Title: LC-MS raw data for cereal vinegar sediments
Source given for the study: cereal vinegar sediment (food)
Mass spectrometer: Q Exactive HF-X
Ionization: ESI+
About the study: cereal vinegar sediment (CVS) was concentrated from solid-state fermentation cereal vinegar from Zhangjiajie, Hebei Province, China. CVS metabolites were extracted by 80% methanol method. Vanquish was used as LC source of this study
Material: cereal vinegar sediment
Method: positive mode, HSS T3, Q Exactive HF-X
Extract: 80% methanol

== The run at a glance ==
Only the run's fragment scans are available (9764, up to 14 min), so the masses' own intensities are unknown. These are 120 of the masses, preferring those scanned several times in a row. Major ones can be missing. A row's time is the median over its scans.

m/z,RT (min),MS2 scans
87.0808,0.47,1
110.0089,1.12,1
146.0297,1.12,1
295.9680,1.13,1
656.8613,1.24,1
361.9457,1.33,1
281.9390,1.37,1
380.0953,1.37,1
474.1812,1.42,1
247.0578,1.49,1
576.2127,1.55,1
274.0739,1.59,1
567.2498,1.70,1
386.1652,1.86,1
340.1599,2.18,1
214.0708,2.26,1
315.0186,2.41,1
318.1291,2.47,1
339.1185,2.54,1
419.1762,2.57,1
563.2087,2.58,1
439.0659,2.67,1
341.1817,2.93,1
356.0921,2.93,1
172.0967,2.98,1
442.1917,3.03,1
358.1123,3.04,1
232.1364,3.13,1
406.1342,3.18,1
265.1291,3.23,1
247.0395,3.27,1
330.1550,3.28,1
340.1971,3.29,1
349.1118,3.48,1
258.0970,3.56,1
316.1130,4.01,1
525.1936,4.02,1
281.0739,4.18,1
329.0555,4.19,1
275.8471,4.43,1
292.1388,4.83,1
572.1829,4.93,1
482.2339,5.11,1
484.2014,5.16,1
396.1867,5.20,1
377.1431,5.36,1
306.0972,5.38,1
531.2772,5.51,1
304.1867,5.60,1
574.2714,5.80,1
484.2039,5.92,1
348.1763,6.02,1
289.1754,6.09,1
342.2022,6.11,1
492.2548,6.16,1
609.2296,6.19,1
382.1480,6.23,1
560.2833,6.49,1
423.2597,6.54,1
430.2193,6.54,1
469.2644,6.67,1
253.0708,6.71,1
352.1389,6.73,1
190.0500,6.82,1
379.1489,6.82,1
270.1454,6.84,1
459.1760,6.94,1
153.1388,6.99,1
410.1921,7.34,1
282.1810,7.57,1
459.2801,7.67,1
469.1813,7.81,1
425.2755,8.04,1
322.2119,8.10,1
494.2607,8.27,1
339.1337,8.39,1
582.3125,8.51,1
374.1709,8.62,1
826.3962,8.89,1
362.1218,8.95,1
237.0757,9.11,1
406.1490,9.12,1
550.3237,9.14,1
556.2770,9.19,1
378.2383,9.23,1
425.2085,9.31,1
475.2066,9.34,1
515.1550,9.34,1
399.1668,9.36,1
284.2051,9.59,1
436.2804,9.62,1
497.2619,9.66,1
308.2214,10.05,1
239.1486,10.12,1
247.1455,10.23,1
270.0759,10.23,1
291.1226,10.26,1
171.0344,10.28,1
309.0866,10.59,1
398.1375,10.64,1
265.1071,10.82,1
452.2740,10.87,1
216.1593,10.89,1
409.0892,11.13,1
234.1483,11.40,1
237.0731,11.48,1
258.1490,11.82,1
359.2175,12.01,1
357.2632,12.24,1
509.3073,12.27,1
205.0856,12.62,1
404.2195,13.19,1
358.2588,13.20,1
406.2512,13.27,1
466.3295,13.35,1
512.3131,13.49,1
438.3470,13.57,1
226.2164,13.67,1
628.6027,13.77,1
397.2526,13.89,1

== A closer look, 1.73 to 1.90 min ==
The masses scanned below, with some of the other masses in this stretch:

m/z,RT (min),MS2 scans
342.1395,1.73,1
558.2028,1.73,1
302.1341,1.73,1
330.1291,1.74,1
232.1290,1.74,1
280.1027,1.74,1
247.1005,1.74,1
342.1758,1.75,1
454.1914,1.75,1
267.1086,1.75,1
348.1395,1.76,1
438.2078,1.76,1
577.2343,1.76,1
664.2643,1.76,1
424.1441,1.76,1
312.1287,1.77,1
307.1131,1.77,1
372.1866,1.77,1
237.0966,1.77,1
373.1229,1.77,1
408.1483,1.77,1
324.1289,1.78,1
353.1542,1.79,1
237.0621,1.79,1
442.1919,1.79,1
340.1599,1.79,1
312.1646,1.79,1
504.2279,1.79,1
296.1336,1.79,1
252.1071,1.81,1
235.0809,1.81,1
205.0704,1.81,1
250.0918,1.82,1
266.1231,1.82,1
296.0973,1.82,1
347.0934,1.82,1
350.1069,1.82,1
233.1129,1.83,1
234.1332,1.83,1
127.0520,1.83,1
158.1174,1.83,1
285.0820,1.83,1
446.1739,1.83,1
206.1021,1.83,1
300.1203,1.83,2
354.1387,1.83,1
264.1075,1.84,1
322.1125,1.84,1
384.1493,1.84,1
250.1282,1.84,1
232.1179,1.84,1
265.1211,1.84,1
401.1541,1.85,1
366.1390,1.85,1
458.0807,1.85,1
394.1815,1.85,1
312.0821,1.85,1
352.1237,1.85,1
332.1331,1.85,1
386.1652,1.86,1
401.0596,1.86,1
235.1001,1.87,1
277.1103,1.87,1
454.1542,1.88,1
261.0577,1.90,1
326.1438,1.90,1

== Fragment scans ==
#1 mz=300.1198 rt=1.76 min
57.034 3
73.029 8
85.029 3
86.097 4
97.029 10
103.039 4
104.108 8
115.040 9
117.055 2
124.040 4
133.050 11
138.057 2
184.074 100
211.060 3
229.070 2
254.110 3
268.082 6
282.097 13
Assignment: Best ion formula, uncertain: C10H23NO7P+. This scan alone may not settle the call. (p = 0.62).
Assigned peaks: 184.074 C5H15NO4P+ (loss of C5H8O3); 133.050 C5H9O4+ (loss of C5H14NO3P); 115.040 C5H7O3+; 104.108 C5H14NO+ (loss of C5H9O6P); 97.029 C5H5O2+; 73.029 C3H5O2+

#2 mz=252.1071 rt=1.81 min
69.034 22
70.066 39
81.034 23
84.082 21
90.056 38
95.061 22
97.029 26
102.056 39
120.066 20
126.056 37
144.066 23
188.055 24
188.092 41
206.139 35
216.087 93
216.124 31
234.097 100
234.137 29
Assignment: Best ion formula, uncertain: C9H18NO7+. (p = 0.57).
Candidates for C9H17NO7 [M+H]+, with the chance of each: CC(OC(C(N)C=O)C(O)C(O)CO)C(=O)O 0.07; CC(O)C(=O)NC1C(O)OC(CO)C(O)C1O (in silico) 0.03; none of these 0.90
Assigned peaks: 216.087 C9H14NO5+ (loss of 2 H2O); 188.092 C8H14NO4+ (loss of CH2O2 + H2O); 188.055 C7H10NO5+; 144.066 C6H10NO3+ (loss of C3H8O4); 126.056 C6H8NO2+; 120.066 C4H10NO3+ (loss of C5H8O4); 102.056 C4H8NO2+ (loss of C5H10O5); 97.029 C5H5O2+; 90.056 C3H8NO2+ (loss of C6H10O5); 84.082 C5H10N+ (loss of C4H8O7); 81.034 C5H5O+; 70.066 C4H8N+ (loss of C5H10O7); 69.034 C4H5O+ (loss of C5H13NO6)

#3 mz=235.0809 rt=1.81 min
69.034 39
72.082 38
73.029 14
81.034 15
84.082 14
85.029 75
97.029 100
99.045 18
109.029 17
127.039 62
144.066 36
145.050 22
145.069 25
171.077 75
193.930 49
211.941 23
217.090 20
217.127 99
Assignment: Precursor loses C6H10O5 to 73.029. By mass alone: 171.077 C7H11N2O3+, 145.050 C6H9O4+, 144.066 C6H10NO3+, 127.039 C6H7O3+, 109.029 C6H5O2+, 99.045 C5H7O2+, 97.029 C5H5O2+, 85.029 C4H5O2+, 84.082 C5H10N+, 81.034 C5H5O+, 73.029 C3H5O2+, 72.082 C4H10N+, 69.034 C4H5O+.

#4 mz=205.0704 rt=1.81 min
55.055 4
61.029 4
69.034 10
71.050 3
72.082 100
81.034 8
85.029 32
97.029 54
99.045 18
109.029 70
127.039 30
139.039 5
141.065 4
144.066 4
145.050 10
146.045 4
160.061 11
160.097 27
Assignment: Ion formula C8H13O6+; adduct and structure open. (p = 1.00).
Assigned peaks: 145.050 C6H9O4+ (loss of C2H4O2); 139.039 C7H7O3+; 127.039 C6H7O3+ (loss of C2H6O3); 109.029 C6H5O2+; 99.045 C5H7O2+ (loss of C3H6O4); 97.029 C5H5O2+ (loss of C3H8O4); 85.029 C4H5O2+ (loss of C4H8O4); 81.034 C5H5O+ (loss of C3H8O5); 69.034 C4H5O+ (loss of C4H8O5); 61.029 C2H5O2+ (loss of C6H8O4); 55.055 C4H7+ (loss of C4H6O6)

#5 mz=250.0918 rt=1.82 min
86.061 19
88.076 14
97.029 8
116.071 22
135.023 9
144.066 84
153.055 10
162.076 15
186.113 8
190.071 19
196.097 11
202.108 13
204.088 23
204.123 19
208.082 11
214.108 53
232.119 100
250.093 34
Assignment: Ion formula C9H16NO7+; adduct and structure open. (p = 0.91).
Assigned peaks: 250.093 C9H16NO7+ (precursor); 208.082 C7H14NO6+ (loss of C2H2O); 204.088 C8H14NO5+ (loss of CH2O2); 190.071 C7H12NO5+ (loss of C2H4O2); 162.076 C6H12NO4+ (loss of C3H4O3); 153.055 C8H9O3+; 144.066 C6H10NO3+ (loss of C3H6O4); 116.071 C5H10NO2+ (loss of C4H6O5); 97.029 C5H5O2+ (loss of C4H11NO5); 88.076 C4H10NO+ (loss of C5H6O6); 86.061 C4H8NO+ (loss of C5H8O6)

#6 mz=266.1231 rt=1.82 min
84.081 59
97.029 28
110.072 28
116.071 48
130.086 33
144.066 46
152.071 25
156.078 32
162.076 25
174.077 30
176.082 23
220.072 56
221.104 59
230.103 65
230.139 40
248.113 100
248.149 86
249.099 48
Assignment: C10H20NO7+; most likely C10H19NO7 as [M+H]+. No structure assigned. (p = 0.96).
Assigned peaks: 249.099 C10H17O7+ (loss of NH3); 230.103 C10H16NO5+ (loss of 2 H2O); 174.077 C7H12NO4+ (loss of C3H8O3); 162.076 C6H12NO4+ (loss of C4H8O3); 152.071 C8H10NO2+; 144.066 C6H10NO3+ (loss of C4H10O4); 130.086 C6H12NO2+ (loss of C4H8O5); 116.071 C5H10NO2+ (loss of C5H10O5); 97.029 C5H5O2+; 84.081 C5H10N+ (loss of C5H10O7)

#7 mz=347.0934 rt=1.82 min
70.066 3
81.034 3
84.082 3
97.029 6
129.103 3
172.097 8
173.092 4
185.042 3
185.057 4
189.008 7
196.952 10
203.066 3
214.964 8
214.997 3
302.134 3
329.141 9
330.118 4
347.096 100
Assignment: Precursor loses C6H10O5 to 185.042. By mass alone: 129.103 C6H13N2O+, 97.029 C5H5O2+, 84.082 C5H10N+, 81.034 C5H5O+, 70.066 C4H8N+. Possible markers: 84.082 (lysine or pipecolate immonium), 70.066 (proline immonium).

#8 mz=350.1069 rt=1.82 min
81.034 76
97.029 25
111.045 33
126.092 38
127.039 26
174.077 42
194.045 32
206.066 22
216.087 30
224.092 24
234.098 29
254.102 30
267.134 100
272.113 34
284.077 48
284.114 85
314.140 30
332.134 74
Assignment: Precursor loses C6H8O6 to 174.077. By mass alone: 127.039 C6H7O3+, 126.092 C7H12NO+, 111.045 C6H7O2+, 97.029 C5H5O2+, 81.034 C5H5O+.

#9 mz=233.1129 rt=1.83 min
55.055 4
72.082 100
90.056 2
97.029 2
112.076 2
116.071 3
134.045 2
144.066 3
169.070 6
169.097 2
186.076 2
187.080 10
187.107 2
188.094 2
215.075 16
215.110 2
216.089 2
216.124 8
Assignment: Tentatively H-val-asp-oh, CC(C)C(N)C(=O)NC(CC(=O)O)C(=O)O or a related isomer (C9H16N2O5, [M+H]+). (p = 0.69). Likely class: Carboxylic acids and derivatives.
Assigned peaks: 72.082 C4H10N+ (loss of C5H7NO5); 55.055 C4H7+ (loss of C5H10N2O5)

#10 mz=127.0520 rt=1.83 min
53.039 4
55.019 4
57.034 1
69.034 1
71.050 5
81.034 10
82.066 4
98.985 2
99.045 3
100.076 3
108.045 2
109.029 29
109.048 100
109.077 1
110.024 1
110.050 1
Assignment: By mass alone: 81.034 C5H5O+.

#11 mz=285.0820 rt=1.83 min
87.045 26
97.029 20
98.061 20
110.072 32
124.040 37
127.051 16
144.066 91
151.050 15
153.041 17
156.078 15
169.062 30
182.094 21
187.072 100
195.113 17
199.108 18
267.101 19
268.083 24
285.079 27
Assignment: Precursor loses C5H8O4 to 153.041. By mass alone: 169.062 C7H9N2O3+, 156.078 C6H10N3O2+, 144.066 C6H10NO3+, 127.051 C5H7N2O2+, 124.040 C6H6NO2+, 110.072 C5H8N3+, 98.061 C5H8NO+, 87.045 C4H7O2+. Possible markers: 110.072 (histidine immonium). Candidate ion formulas, none certain: C10H13N4O6+ 0.19.

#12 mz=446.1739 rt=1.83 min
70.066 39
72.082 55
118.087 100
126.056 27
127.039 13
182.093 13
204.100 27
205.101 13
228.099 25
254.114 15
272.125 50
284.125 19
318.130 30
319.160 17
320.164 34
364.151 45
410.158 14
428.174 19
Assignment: By mass alone: 127.039 C6H7O3+, 126.056 C6H8NO2+, 118.087 C5H12NO2+, 72.082 C4H10N+, 70.066 C4H8N+. Possible markers: 70.066 (proline immonium).

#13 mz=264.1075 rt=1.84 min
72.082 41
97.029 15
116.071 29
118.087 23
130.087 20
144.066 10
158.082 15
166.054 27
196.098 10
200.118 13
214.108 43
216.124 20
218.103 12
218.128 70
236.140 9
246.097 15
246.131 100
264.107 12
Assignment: C10H18NO7+; most likely C10H17NO7 as [M+H]+. No structure assigned.

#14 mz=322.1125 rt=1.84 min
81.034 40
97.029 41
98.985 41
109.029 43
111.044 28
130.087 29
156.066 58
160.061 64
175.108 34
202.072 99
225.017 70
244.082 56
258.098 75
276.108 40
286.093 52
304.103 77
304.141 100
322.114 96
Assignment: Ion formula C12H20NO9+; adduct and structure open. (p = 0.99). Likely class: Carboxylic acids and derivatives.
Assigned peaks: 322.114 C12H20NO9+ (precursor); 304.103 C12H18NO8+ (loss of H2O); 286.093 C12H16NO7+ (loss of 2 H2O); 276.108 C11H18NO7+ (loss of CH2O2); 258.098 C11H16NO6+ (loss of CH2O2 + H2O); 202.072 C8H12NO5+ (loss of C4H8O4); 160.061 C6H10NO4+ (loss of C6H10O5); 156.066 C7H10NO3+ (loss of C5H10O6); 130.087 C6H12NO2+ (loss of C6H8O7); 111.044 C6H7O2+; 109.029 C6H5O2+; 97.029 C5H5O2+; 81.034 C5H5O+

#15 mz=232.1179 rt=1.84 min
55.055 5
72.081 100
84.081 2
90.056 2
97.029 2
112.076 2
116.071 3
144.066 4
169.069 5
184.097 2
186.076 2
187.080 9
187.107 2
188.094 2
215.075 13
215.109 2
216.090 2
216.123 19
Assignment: C10H18NO5+; most likely C10H17NO5 as [M+H]+. No structure assigned. (p = 0.80). Likely class: Carboxylic acids and derivatives.
Assigned peaks: 144.066 C6H10NO3+ (loss of C4H8O2); 72.081 C4H10N+ (loss of C6H8O5); 55.055 C4H7+ (loss of C6H11NO5)

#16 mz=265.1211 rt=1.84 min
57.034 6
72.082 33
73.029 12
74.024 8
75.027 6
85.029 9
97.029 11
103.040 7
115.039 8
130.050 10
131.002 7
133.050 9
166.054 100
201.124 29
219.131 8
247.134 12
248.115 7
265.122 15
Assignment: C10H21N2O4S+; most likely C10H20N2O4S as [M+H]+. No structure assigned. (p = 0.90). Likely class: Carboxylic acids and derivatives.
Candidates for C10H20N2O4S [M+H]+, with the chance of each: CC(C)C(N)C(=O)NC(CC[S+](C)[O-])C(=O)O 0.32; none of these 0.68
Assigned peaks: 265.122 C10H21N2O4S+ (precursor); 201.124 C9H17N2O3+ (loss of CH4OS); 166.054 C5H12NO3S+ (loss of C5H9NO); 133.050 C5H9O4+ (loss of C5H12N2S); 130.050 C5H8NO3+ (loss of C5H13NOS); 115.039 C5H7O3+ (loss of C5H14N2OS); 103.040 C4H7O3+ (loss of C6H14N2OS); 97.029 C5H5O2+; 85.029 C4H5O2+ (loss of C6H16N2O2S); 75.027 C3H7S+ (loss of C7H14N2O4); 74.024 C2H4NO2+ (loss of C8H17NO2S); 73.029 C3H5O2+ (loss of C7H16N2O2S); 72.082 C4H10N+ (loss of C6H11NO4S); 57.034 C3H5O+

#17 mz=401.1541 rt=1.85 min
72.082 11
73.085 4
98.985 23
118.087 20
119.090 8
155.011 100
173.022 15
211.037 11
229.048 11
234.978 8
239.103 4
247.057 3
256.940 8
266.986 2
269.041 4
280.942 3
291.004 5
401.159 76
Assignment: By mass alone: 118.087 C5H12NO2+, 72.082 C4H10N+.

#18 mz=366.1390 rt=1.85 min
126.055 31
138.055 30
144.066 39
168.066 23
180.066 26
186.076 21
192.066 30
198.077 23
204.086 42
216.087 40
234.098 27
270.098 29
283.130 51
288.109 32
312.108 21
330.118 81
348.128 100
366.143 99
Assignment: Ion formula C14H24NO10+; adduct and structure open. (p = 0.99).
Assigned peaks: 366.143 C14H24NO10+ (precursor); 288.109 C12H18NO7+ (loss of C2H6O3); 270.098 C12H16NO6+; 234.098 C9H16NO6+ (loss of C5H8O4); 216.087 C9H14NO5+ (loss of C5H10O5); 198.077 C9H12NO4+ (loss of C5H12O6); 192.066 C10H10NO3+; 186.076 C8H12NO4+ (loss of C6H12O6); 180.066 C9H10NO3+; 168.066 C8H10NO3+ (loss of C6H14O7); 144.066 C6H10NO3+; 138.055 C7H8NO2+; 126.055 C6H8NO2+

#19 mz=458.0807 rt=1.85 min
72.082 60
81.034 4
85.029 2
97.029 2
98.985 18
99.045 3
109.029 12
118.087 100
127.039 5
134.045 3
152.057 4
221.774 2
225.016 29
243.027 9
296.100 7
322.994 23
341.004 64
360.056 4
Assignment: By mass alone: 127.039 C6H7O3+, 118.087 C5H12NO2+, 109.029 C6H5O2+, 72.082 C4H10N+. Candidate ion formulas, none certain: C19H21N3NaO5S2+ 0.10.

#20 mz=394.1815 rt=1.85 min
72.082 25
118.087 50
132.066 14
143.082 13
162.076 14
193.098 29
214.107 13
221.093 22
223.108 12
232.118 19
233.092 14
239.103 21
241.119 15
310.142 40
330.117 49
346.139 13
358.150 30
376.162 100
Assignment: By mass alone: 143.082 C6H11N2O2+, 132.066 C5H10NO3+, 118.087 C5H12NO2+, 72.082 C4H10N+.

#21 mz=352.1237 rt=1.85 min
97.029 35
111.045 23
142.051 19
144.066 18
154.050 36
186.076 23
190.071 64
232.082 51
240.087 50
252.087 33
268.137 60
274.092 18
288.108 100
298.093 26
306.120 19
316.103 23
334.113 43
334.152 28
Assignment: C13H22NO10+; most likely C13H21NO10 as [M+H]+. No structure assigned. (p = 0.85).
Assigned peaks: 316.103 C13H18NO8+ (loss of 2 H2O); 306.120 C12H20NO8+ (loss of CH2O2); 298.093 C13H16NO7+ (loss of 3 H2O); 288.108 C12H18NO7+ (loss of CH2O2 + H2O); 252.087 C12H14NO5+; 240.087 C11H14NO5+; 232.082 C9H14NO6+ (loss of C4H8O4); 190.071 C7H12NO5+ (loss of C6H10O5); 186.076 C8H12NO4+ (loss of C5H10O6); 154.050 C7H8NO3+ (loss of C6H14O7); 144.066 C6H10NO3+; 142.051 C6H8NO3+; 111.045 C6H7O2+; 97.029 C5H5O2+

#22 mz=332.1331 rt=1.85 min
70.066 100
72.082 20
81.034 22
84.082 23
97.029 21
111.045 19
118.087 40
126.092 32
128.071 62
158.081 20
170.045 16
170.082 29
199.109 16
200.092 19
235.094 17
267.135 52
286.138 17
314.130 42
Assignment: Precursor loses C5H8O4 to 200.092, C6H10O5 to 170.082. By mass alone: 170.082 C8H12NO3+, 128.071 C6H10NO2+, 126.092 C7H12NO+, 118.087 C5H12NO2+, 111.045 C6H7O2+, 97.029 C5H5O2+, 84.082 C5H10N+, 81.034 C5H5O+, 70.066 C4H8N+. Possible markers: 84.082 (lysine or pipecolate immonium), 70.066 (proline immonium).

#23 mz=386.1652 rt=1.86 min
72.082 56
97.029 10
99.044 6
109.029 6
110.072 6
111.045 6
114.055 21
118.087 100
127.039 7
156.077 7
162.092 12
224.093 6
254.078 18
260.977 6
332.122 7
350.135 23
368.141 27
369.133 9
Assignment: By mass alone: 156.077 C6H10N3O2+, 118.087 C5H12NO2+, 114.055 C5H8NO2+, 111.045 C6H7O2+, 110.072 C5H8N3+, 109.029 C6H5O2+, 99.044 C5H7O2+, 97.029 C5H5O2+, 72.082 C4H10N+.

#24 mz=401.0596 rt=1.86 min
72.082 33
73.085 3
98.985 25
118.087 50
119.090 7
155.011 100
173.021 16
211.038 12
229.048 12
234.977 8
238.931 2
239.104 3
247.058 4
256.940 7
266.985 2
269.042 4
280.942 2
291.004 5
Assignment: Tentatively bis(glycerophospho)glycerol, O=P(O)(OCC(O)CO)OCC(O)COP(=O)(O)OCC(O)CO or a related isomer (C9H22O13P2, [M+H]+). (p = 0.52). Likely class: Organic phosphoric acids and derivatives.
Candidates for C9H22O13P2 [M+H]+, with the chance of each: bis(glycerophospho)glycerol, O=P(O)(OCC(O)CO)OCC(O)COP(=O)(O)OCC(O)CO 0.39; O=P(O)(OCC(O)CO)OP(=O)(OCC(O)CO)OCC(O)CO 0.11; O=P(O)(O)OCC(O)COP(=O)(O)OCC(O)COCC(O)CO (in silico) 0.03; none of these 0.47
Assigned peaks: 291.004 C6H13O9P2+; 234.977 C3H9O8P2+ (loss of C6H14O5); 229.048 C6H14O7P+ (loss of C3H9O6P); 211.038 C6H12O6P+; 173.021 C3H10O6P+; 155.011 C3H8O5P+; 98.985 H4O4P+

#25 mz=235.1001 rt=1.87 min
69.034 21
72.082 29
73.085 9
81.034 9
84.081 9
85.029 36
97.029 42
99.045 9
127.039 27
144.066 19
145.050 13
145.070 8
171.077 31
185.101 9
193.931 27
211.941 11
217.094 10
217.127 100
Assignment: By mass alone: 145.050 C6H9O4+, 99.045 C5H7O2+, 85.029 C4H5O2+, 69.034 C4H5O+.

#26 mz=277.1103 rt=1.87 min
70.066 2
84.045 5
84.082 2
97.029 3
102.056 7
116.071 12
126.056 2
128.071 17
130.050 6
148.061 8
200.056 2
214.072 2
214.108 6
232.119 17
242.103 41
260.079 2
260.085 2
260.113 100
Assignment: By mass alone: 84.045 C4H6NO+.

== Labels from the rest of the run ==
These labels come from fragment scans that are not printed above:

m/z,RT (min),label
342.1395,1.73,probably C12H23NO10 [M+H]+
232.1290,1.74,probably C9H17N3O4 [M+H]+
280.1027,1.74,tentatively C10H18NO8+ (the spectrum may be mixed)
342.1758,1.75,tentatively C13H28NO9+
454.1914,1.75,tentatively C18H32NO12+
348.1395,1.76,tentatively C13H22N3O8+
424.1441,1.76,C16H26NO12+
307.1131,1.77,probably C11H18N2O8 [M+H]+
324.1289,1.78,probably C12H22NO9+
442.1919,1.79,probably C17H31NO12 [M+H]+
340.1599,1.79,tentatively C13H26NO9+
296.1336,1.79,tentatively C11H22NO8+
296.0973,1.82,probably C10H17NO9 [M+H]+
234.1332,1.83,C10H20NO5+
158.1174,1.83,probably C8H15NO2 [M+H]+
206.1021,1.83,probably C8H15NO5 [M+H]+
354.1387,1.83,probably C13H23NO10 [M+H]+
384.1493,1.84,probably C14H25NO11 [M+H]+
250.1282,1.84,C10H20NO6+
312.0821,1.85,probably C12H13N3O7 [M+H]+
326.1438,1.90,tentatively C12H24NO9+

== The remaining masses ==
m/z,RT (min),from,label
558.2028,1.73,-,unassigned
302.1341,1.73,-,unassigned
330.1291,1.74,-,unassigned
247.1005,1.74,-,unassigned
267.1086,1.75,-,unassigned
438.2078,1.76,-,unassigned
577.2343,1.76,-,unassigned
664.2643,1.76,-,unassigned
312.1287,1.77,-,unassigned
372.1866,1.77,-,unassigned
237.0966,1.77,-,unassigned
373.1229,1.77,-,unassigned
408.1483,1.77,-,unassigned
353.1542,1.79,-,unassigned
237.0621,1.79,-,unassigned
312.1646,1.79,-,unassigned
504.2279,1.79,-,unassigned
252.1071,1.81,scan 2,tentatively C9H18NO7+
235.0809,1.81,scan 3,unassigned
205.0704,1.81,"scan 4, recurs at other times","C8H13O6+ (perhaps background, or a peak's tail)"
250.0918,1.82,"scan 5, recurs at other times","C9H16NO7+ (perhaps background, or a peak's tail)"
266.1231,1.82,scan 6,probably C10H19NO7 [M+H]+
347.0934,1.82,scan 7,unassigned
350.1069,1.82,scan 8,unassigned
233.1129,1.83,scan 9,"tentatively H-val-asp-oh or an isomer, C9H16N2O5 [M+H]+"
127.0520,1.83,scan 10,unassigned
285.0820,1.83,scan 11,unassigned
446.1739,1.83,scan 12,unassigned
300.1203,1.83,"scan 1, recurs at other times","tentatively C10H23NO7P+ (perhaps background, or a peak's tail)"
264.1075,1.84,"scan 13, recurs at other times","probably C10H17NO7 [M+H]+ (perhaps background, or a peak's tail)"
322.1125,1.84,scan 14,C12H20NO9+
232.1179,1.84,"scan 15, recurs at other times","probably C10H17NO5 [M+H]+ (perhaps background, or a peak's tail)"
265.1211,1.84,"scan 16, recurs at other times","probably C10H20N2O4S [M+H]+ (perhaps background, or a peak's tail)"
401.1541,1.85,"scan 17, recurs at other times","unassigned (perhaps background, or a peak's tail)"
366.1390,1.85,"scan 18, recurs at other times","C14H24NO10+ (perhaps background, or a peak's tail)"
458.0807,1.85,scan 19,unassigned
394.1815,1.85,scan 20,unassigned
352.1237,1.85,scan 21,probably C13H21NO10 [M+H]+
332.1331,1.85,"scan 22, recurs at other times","unassigned (perhaps background, or a peak's tail)"
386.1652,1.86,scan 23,unassigned
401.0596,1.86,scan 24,"tentatively bis(glycerophospho)glycerol or an isomer, C9H22O13P2 [M+H]+"
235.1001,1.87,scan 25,unassigned
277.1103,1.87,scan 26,unassigned
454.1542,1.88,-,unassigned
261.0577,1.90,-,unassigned